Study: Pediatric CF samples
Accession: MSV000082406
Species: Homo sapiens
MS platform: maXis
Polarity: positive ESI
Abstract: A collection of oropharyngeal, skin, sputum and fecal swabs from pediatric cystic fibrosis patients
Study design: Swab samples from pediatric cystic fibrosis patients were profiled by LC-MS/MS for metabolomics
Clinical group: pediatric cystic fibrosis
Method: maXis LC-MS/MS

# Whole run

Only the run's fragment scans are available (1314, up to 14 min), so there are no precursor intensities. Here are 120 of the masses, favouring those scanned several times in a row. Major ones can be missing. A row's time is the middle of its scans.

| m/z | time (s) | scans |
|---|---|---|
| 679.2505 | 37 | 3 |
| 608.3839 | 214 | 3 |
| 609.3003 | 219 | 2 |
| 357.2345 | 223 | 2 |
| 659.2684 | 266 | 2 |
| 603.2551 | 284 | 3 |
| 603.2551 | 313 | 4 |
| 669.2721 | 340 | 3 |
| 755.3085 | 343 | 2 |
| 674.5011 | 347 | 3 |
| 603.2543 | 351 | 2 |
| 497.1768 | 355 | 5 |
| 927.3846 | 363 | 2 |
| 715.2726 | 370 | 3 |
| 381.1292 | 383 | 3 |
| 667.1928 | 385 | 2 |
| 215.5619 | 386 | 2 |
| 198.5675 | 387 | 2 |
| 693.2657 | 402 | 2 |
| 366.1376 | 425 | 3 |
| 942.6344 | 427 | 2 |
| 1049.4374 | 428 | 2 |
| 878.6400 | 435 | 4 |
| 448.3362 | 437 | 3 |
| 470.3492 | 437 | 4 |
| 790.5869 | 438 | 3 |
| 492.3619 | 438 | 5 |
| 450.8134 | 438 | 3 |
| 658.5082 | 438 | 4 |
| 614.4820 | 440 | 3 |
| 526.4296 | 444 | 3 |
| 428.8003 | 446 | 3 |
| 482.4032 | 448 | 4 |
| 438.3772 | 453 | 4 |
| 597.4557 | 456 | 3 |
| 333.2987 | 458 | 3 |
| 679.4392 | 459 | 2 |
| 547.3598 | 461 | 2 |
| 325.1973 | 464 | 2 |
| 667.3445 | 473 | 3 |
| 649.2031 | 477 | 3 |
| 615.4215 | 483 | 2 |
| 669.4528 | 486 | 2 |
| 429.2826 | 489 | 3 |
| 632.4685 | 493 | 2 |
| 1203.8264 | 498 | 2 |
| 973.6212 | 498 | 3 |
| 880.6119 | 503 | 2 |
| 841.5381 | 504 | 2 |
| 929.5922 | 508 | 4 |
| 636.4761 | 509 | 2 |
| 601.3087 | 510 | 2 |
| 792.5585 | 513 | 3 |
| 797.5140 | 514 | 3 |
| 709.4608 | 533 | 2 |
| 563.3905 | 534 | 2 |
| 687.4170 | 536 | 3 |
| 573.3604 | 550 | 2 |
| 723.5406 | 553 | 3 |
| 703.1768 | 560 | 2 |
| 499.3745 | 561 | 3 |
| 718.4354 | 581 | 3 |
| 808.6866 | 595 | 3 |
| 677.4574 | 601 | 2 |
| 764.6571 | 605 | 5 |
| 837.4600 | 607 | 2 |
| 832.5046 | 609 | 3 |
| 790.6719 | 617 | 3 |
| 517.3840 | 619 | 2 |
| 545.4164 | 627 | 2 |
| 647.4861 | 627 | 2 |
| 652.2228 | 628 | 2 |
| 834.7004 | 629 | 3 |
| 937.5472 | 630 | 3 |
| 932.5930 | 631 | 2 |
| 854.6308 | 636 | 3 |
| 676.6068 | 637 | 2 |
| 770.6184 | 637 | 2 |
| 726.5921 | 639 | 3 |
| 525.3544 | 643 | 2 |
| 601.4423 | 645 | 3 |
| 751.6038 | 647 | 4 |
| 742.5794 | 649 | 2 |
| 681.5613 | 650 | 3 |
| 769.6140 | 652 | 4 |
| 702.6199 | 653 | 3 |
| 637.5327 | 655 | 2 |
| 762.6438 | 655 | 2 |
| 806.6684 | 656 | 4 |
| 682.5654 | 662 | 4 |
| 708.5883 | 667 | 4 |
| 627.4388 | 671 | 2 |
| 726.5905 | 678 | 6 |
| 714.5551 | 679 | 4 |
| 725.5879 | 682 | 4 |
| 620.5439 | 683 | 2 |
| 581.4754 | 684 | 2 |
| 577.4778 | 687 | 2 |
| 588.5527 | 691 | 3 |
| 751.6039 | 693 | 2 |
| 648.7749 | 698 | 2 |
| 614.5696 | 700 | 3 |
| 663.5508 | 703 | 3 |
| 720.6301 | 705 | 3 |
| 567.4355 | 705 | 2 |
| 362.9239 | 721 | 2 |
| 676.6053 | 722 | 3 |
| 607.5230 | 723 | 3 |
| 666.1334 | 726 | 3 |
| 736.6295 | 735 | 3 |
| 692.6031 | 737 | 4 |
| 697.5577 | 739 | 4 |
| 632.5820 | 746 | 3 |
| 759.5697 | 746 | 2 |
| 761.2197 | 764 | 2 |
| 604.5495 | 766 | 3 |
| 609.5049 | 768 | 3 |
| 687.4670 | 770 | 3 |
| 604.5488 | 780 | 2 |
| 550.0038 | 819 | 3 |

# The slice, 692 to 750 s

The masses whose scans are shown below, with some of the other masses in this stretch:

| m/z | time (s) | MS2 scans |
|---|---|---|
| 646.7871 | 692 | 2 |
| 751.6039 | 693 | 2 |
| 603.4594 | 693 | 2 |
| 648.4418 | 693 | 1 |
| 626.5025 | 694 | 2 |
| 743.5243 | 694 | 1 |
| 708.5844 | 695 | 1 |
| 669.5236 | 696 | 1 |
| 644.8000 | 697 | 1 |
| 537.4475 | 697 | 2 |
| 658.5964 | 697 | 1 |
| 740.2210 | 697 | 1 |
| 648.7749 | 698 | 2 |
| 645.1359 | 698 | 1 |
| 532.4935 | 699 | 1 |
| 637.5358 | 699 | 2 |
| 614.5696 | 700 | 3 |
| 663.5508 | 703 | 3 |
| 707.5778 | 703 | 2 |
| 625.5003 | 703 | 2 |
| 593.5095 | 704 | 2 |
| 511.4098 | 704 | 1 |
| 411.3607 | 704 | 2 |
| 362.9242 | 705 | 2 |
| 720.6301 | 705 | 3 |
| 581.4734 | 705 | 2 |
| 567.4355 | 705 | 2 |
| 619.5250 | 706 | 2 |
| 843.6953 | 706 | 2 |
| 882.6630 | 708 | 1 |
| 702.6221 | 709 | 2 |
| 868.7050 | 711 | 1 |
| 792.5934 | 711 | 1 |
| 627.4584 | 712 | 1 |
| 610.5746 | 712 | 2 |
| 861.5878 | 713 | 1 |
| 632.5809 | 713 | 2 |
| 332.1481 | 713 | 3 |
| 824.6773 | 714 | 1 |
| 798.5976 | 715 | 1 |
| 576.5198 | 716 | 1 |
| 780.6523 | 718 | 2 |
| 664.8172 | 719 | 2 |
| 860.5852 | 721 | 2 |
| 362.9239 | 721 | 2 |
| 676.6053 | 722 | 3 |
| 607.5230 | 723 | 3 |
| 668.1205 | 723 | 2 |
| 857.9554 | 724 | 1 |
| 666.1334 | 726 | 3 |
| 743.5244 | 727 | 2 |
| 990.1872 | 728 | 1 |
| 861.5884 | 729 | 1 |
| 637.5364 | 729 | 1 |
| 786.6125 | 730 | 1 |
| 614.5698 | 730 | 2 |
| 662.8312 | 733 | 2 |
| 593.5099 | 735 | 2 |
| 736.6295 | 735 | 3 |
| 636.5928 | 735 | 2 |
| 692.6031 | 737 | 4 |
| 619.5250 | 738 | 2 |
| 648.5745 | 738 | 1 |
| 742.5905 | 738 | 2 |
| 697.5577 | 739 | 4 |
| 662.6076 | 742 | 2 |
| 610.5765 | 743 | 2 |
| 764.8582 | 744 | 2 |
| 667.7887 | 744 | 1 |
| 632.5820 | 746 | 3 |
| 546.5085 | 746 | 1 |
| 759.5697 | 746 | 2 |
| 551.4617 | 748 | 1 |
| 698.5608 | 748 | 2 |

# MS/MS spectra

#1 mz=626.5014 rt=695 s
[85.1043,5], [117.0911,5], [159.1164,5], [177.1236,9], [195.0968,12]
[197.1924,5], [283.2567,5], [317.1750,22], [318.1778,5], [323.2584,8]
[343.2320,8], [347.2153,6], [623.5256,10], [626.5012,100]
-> Fragments with one fitting formula: 159.1164 C12H15+, 117.0911 C6H13O2+.

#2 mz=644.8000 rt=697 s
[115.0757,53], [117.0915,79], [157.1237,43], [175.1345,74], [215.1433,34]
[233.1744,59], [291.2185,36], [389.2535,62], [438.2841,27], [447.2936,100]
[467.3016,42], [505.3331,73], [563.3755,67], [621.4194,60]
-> Fragments with one fitting formula: 115.0757 C6H11O2+.

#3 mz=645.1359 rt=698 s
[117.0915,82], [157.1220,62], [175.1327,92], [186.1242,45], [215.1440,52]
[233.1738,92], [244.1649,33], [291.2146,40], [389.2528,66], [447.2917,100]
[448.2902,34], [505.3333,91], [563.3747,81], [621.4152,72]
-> Fragments with one fitting formula: 157.1220 C9H17O2+, 117.0915 C6H13O2+.

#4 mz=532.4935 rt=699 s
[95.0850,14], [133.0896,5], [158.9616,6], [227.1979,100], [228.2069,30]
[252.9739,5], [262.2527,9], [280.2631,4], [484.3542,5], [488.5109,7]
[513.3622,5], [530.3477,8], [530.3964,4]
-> Composition C31H66NO5+; not identified further. This scan alone may not settle the call. Some main peaks are unassigned, so the spectrum may be mixed.

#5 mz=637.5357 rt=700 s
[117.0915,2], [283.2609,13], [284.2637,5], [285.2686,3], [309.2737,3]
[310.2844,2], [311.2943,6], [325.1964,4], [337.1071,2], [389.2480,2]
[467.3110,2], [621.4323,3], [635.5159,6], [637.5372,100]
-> Composition C37H74NaO6+; not identified further. Another ion of the same compound would help confirm this.

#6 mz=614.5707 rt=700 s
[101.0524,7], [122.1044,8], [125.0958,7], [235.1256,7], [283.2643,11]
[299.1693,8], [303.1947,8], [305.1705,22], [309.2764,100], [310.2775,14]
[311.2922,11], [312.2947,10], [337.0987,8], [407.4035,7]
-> Ion formula probably C37H76NO5+.
Assigned peaks: 311.2922 C20H39O2+; 309.2764 C20H37O2+; 125.0958 C8H13O+

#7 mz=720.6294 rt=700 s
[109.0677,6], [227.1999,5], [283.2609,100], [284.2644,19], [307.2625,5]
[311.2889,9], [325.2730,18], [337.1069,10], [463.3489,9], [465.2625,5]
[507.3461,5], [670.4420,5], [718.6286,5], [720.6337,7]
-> Ion formula probably C41H86NO8+. This scan alone may not settle the call.
Assigned peaks: 720.6337 precursor; 325.2730 C20H37O3+; 307.2625 C20H35O2+; 283.2609 C18H35O2+; 227.1999 C14H27O2+
Ranked candidates for C41H82O8 [M+NH4]+: CCCCCCCCCCCCCCCC(=O)OCCOCCOCCOCCOCCOCCOCCCCCCCCCCCCC 0.28; not listed 0.72

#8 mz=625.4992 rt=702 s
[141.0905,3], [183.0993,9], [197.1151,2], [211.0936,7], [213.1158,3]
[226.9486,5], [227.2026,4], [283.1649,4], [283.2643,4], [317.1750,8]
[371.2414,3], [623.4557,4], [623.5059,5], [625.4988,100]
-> Ion formula probably C35H70NaO7+. Another ion of the same compound would help confirm this.

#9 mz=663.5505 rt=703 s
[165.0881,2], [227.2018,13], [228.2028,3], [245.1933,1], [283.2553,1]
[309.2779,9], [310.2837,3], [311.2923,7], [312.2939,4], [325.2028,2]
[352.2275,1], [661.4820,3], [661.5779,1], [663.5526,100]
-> Ion formula probably C41H75O6+. This scan alone may not settle the call.

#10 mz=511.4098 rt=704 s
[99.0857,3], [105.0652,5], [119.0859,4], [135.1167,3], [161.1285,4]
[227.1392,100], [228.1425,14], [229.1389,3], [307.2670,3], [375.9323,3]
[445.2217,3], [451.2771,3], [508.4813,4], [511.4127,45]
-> Candidate ion formulas, none certain: C29H55N2O5+ 0.25.

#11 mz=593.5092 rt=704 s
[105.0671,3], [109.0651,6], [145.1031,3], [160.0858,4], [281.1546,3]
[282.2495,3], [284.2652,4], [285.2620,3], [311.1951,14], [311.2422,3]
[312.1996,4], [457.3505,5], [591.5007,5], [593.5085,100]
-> Ion formula probably C35H70NaO5+. Another ion of the same compound would help confirm this.

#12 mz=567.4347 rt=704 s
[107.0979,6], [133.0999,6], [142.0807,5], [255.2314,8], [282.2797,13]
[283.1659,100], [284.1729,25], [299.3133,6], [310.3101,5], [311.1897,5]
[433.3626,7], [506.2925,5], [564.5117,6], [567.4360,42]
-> Ion formula probably C35H60NaO4+. Another ion of the same compound would help confirm this.
Assigned peaks: 567.4360 precursor; 433.3626 C26H50NaO3+; 284.1729 C17H25NaO2+•; 283.1659 C17H24NaO2+; 255.2314 C16H31O2+; 133.0999 C10H13+

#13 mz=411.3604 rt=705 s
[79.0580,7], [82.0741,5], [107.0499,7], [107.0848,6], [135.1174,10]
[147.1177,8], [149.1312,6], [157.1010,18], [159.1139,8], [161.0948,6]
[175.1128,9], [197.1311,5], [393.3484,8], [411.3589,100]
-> Ion formula probably C29H47O+.

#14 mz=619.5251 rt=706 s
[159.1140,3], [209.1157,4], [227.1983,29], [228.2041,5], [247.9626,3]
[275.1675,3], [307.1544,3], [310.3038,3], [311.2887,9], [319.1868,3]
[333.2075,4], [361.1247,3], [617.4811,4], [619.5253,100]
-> Ion formula probably C39H71O5+. This scan alone may not settle the call.

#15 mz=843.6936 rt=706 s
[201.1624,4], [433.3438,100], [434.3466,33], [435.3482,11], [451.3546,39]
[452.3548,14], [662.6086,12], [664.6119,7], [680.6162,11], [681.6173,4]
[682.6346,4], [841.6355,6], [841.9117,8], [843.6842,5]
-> Ion formula probably C58H92NaO2+.
Assigned peaks: 201.1624 C15H21+

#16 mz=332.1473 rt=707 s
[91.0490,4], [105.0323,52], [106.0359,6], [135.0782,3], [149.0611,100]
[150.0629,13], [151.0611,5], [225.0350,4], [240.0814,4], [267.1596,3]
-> Ion formula probably C18H22NO5+. This scan alone may not settle the call.

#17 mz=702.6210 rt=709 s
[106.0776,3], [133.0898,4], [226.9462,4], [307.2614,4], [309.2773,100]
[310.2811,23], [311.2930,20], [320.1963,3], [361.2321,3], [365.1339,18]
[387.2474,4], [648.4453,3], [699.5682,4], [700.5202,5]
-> Ion formula probably C41H84NO7+.
Assigned peaks: 311.2930 C20H39O2+; 309.2773 C20H37O2+; 307.2614 C20H35O2+

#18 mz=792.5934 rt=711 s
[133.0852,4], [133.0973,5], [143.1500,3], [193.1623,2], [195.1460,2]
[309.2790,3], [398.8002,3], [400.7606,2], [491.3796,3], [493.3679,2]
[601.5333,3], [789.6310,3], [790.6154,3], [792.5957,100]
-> Composition C44H83NNaO9+; not identified further. Another ion of the same compound would help confirm this.

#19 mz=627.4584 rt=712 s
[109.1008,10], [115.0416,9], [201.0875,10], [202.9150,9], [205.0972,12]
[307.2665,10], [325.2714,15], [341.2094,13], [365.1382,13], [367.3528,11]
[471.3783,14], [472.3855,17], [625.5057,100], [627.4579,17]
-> Fragments with one fitting formula: 109.1008 C8H13+.

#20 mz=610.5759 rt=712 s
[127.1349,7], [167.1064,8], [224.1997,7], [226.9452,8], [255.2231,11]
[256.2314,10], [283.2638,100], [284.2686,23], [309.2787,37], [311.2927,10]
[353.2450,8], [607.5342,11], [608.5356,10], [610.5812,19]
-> Ion formula probably C38H76NO4+.
Assigned peaks: 610.5812 precursor; 311.2927 C20H39O2+; 309.2787 C20H37O2+; 283.2638 C18H35O2+; 224.1997 C14H26NO+; 167.1064 C10H15O2+
Ranked candidates: bis(2-hexadecanoyloxyethyl)-dimethylazanium, CCCCCCCCCCCCCCCC(=O)OCC[N+](C)(C)CCOC(=O)CCCCCCCCCCCCCCC as [M]+ 0.29; 2-[(Z)-octadec-9-enoyl]oxyicosanoic acid, CCCCCCCCC=CCCCCCCCC(=O)OC(CCCCCCCCCCCCCCCCCC)C(=O)O as [M+NH4]+ 0.06; ethyl 12-[(Z)-octadec-9-enoyl]oxyoctadecanoate, CCCCCCCCC=CCCCCCCCC(=O)OC(CCCCCC)CCCCCCCCCCC(=O)OCC as [M+NH4]+ 0.04; ethyl (E)-18-octadecanoyloxyoctadec-9-enoate, CCCCCCCCCCCCCCCCCC(=O)OCCCCCCCCC=CCCCCCCCC(=O)OCC as [M+NH4]+ 0.03; not listed 0.58

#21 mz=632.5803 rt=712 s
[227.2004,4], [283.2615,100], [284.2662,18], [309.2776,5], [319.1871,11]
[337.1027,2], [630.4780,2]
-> Tentatively CCCCCCCCCCCCCCCC(=O)OCCOCCOCCOCCOCCCCCCCCCCCCC or a related isomer (C37H74O6, [M+NH4]+). Likely class: Fatty Acyls.
Assigned peaks: 309.2776 C20H37O2+; 283.2615 C18H35O2+
Ranked candidates for C37H74O6 [M+NH4]+: CCCCCCCCCCCCCCCC(=O)OCCOCCOCCOCCOCCCCCCCCCCCCC 0.39; not listed 0.61

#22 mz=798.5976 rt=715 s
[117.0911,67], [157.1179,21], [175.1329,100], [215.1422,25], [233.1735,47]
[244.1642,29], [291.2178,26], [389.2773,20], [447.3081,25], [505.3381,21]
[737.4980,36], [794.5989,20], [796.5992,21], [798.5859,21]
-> Fragments with one fitting formula: 117.0911 C6H13O2+.

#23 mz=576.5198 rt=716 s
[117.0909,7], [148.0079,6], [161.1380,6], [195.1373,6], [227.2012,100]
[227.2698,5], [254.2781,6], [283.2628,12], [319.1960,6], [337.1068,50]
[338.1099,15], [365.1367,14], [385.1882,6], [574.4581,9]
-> Ion formula probably C33H70NO6+. This scan alone may not settle the call.

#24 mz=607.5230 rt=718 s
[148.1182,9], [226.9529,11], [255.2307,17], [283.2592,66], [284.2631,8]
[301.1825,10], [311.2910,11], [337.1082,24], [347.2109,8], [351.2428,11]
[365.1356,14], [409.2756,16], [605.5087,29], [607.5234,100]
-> No confident match or formula.

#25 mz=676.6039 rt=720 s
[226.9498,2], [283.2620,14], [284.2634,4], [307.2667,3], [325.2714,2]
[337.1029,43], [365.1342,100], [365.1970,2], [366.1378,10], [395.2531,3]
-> Ion formula probably C39H82NO7+.

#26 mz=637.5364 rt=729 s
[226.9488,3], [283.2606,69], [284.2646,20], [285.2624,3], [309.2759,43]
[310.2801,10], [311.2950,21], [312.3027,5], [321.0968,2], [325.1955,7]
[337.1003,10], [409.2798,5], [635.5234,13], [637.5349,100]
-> Ion formula probably C39H73O6+. This scan alone may not settle the call.

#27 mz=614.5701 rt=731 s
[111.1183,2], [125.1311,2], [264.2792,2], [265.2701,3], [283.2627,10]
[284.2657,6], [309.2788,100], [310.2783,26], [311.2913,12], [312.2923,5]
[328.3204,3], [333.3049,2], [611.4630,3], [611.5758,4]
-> Ion C37H76NO5+, likely [M+NH4]+ of C37H72O5; structure open.
Assigned peaks: 309.2788 C20H37O2+; 283.2627 C18H35O2+

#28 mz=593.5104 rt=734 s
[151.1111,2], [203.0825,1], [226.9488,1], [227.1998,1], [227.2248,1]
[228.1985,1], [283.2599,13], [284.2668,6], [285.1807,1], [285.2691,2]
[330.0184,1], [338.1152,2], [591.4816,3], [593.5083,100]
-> Ion formula probably C35H70NaO5+. Another ion of the same compound would help confirm this.

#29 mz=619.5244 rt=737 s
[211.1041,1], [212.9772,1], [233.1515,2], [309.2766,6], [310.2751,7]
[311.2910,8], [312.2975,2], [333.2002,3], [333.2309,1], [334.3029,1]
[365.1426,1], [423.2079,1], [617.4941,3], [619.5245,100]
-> Ion formula probably C39H71O5+. This scan alone may not settle the call.

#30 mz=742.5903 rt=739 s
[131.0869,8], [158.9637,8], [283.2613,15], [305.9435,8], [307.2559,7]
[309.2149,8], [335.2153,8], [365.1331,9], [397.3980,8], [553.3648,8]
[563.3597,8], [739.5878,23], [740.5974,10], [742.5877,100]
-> Unassigned.

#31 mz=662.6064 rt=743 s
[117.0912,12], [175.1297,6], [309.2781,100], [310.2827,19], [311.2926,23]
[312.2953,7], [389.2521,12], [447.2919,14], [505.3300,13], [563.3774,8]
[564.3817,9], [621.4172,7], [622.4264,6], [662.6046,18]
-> Tentatively dimethyl-bis[2-[(Z)-octadec-9-enoyl]oxyethyl]azanium, CCCCCCCCC=CCCCCCCCC(=O)OCC[N+](C)(C)CCOC(=O)CCCCCCCC=CCCCCCCCC or a related isomer (C42H80NO4, [M]+).
Assigned peaks: 662.6046 precursor; 311.2926 C20H39O2+; 309.2781 C20H37O2+; 117.0912 C6H13O2+
Ranked candidates for C42H80NO4 [M]+: dimethyl-bis[2-[(Z)-octadec-9-enoyl]oxyethyl]azanium, CCCCCCCCC=CCCCCCCCC(=O)OCC[N+](C)(C)CCOC(=O)CCCCCCCC=CCCCCCCCC 0.28; not listed 0.72

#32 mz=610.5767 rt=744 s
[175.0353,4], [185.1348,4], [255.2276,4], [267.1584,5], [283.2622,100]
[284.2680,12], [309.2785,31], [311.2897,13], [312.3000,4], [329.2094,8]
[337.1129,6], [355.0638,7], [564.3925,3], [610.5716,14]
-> Ion formula probably C38H76NO4+.
Assigned peaks: 610.5716 precursor; 309.2785 C20H37O2+; 283.2622 C18H35O2+
Ranked candidates for C38H76NO4 [M]+: bis(2-hexadecanoyloxyethyl)-dimethylazanium, CCCCCCCCCCCCCCCC(=O)OCC[N+](C)(C)CCOC(=O)CCCCCCCCCCCCCCC 0.15; not listed 0.85

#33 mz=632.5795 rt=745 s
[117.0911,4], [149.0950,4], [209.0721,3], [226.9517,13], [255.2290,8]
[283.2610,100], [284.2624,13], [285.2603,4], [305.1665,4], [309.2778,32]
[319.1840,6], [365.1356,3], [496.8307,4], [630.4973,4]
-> Tentatively CCCCCCCCCCCCCCCC(=O)OCCOCCOCCOCCOCCCCCCCCCCCCC or a related isomer (C37H74O6, [M+NH4]+). Likely class: Fatty Acyls. This scan alone may not settle the call.
Assigned peaks: 309.2778 C20H37O2+; 283.2610 C18H35O2+; 149.0950 C10H13O+
Ranked candidates for C37H74O6 [M+NH4]+: CCCCCCCCCCCCCCCC(=O)OCCOCCOCCOCCOCCCCCCCCCCCCC 0.36; not listed 0.64

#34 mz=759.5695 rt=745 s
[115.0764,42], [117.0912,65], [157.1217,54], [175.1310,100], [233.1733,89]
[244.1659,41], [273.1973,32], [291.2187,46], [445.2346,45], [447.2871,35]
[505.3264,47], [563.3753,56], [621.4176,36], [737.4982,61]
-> Ion formula probably C44H80NaO8+. Another ion of the same compound would help confirm this. Some main peaks are unassigned, so the spectrum may be mixed.

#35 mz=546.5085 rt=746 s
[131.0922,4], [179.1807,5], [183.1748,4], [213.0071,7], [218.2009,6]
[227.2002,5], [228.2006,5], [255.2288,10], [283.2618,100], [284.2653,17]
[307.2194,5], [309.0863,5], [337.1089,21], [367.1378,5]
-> Candidate ion formulas, none certain: C32H68NO5+ 0.10.

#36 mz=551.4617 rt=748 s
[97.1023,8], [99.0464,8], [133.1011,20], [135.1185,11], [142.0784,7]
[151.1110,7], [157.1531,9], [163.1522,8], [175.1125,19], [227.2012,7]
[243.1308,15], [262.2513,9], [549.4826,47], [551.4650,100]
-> Ion formula probably C32H64NaO5+. Another ion of the same compound would help confirm this.

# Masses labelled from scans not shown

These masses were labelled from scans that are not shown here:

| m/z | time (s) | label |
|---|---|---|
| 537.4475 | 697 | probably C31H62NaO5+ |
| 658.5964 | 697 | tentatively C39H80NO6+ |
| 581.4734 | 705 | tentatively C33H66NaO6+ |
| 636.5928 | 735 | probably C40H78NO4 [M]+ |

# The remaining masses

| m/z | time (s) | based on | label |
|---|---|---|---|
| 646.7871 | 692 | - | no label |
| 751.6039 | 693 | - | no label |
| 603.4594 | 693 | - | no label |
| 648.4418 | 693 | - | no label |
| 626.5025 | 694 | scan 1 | no label |
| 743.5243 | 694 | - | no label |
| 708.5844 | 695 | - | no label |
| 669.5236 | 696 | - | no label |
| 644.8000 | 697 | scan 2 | no label |
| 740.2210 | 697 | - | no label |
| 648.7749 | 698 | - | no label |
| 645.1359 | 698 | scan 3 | no label |
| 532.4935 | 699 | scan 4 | probably C31H66NO5+ (the spectrum may be mixed) |
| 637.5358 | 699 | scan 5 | probably C37H74NaO6+ |
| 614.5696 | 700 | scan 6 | tentatively C37H76NO5+ |
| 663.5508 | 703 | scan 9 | tentatively C41H75O6+ |
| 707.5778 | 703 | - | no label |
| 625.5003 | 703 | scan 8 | tentatively C35H70NaO7+ |
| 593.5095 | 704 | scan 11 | tentatively C35H70NaO5+ |
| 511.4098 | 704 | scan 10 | no label |
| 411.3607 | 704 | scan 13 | tentatively C29H47O+ |
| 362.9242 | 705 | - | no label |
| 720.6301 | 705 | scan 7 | tentatively C41H86NO8+ |
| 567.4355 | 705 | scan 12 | tentatively C35H60NaO4+ |
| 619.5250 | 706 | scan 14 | tentatively C39H71O5+ |
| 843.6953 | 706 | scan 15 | tentatively C58H92NaO2+ |
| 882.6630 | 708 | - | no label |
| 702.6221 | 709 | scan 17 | tentatively C41H84NO7+ |
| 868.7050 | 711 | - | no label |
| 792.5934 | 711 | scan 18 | probably C44H83NNaO9+ |
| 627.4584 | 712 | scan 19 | no label |
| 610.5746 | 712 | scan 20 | tentatively C38H76NO4+ |
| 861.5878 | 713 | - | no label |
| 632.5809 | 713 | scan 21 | tentatively CCCCCCCCCCCCCCCC(=O)OCCOCCOCCOCCOCCCCCCCCCCCCC or an isomer, C37H74O6 [M+NH4]+, usually a lab contaminant |
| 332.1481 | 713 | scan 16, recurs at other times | tentatively C18H22NO5+ (perhaps background, or a peak's tail) |
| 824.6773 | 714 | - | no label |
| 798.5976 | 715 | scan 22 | no label |
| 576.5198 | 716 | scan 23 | tentatively C33H70NO6+ |
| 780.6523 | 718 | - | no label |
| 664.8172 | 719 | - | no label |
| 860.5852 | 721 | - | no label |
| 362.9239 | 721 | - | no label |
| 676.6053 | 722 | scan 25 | tentatively C39H82NO7+ |
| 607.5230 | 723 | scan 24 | no label |
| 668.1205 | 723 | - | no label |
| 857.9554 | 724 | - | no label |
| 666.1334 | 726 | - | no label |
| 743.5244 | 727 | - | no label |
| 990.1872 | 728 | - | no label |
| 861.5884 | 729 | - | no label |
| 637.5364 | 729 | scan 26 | tentatively C39H73O6+ |
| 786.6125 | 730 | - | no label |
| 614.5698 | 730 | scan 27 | probably C37H72O5 [M+NH4]+ |
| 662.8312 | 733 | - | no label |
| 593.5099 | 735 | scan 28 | tentatively C35H70NaO5+ |
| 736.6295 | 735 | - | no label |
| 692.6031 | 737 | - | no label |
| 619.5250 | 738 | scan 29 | tentatively C39H71O5+ |
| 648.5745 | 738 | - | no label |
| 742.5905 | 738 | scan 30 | no label |
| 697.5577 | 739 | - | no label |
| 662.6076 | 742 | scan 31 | tentatively dimethyl-bis[2-[(Z)-octadec-9-enoyl]oxyethyl]azanium or an isomer, C42H80NO4 [M]+, usually a lab contaminant |
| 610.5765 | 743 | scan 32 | tentatively C38H76NO4+ |
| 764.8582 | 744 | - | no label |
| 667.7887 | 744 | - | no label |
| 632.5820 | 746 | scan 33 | tentatively CCCCCCCCCCCCCCCC(=O)OCCOCCOCCOCCOCCCCCCCCCCCCC or an isomer, C37H74O6 [M+NH4]+, usually a lab contaminant |
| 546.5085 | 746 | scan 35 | no label |
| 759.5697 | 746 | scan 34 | tentatively C44H80NaO8+ (the spectrum may be mixed) |
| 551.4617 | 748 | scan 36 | tentatively C32H64NaO5+ |
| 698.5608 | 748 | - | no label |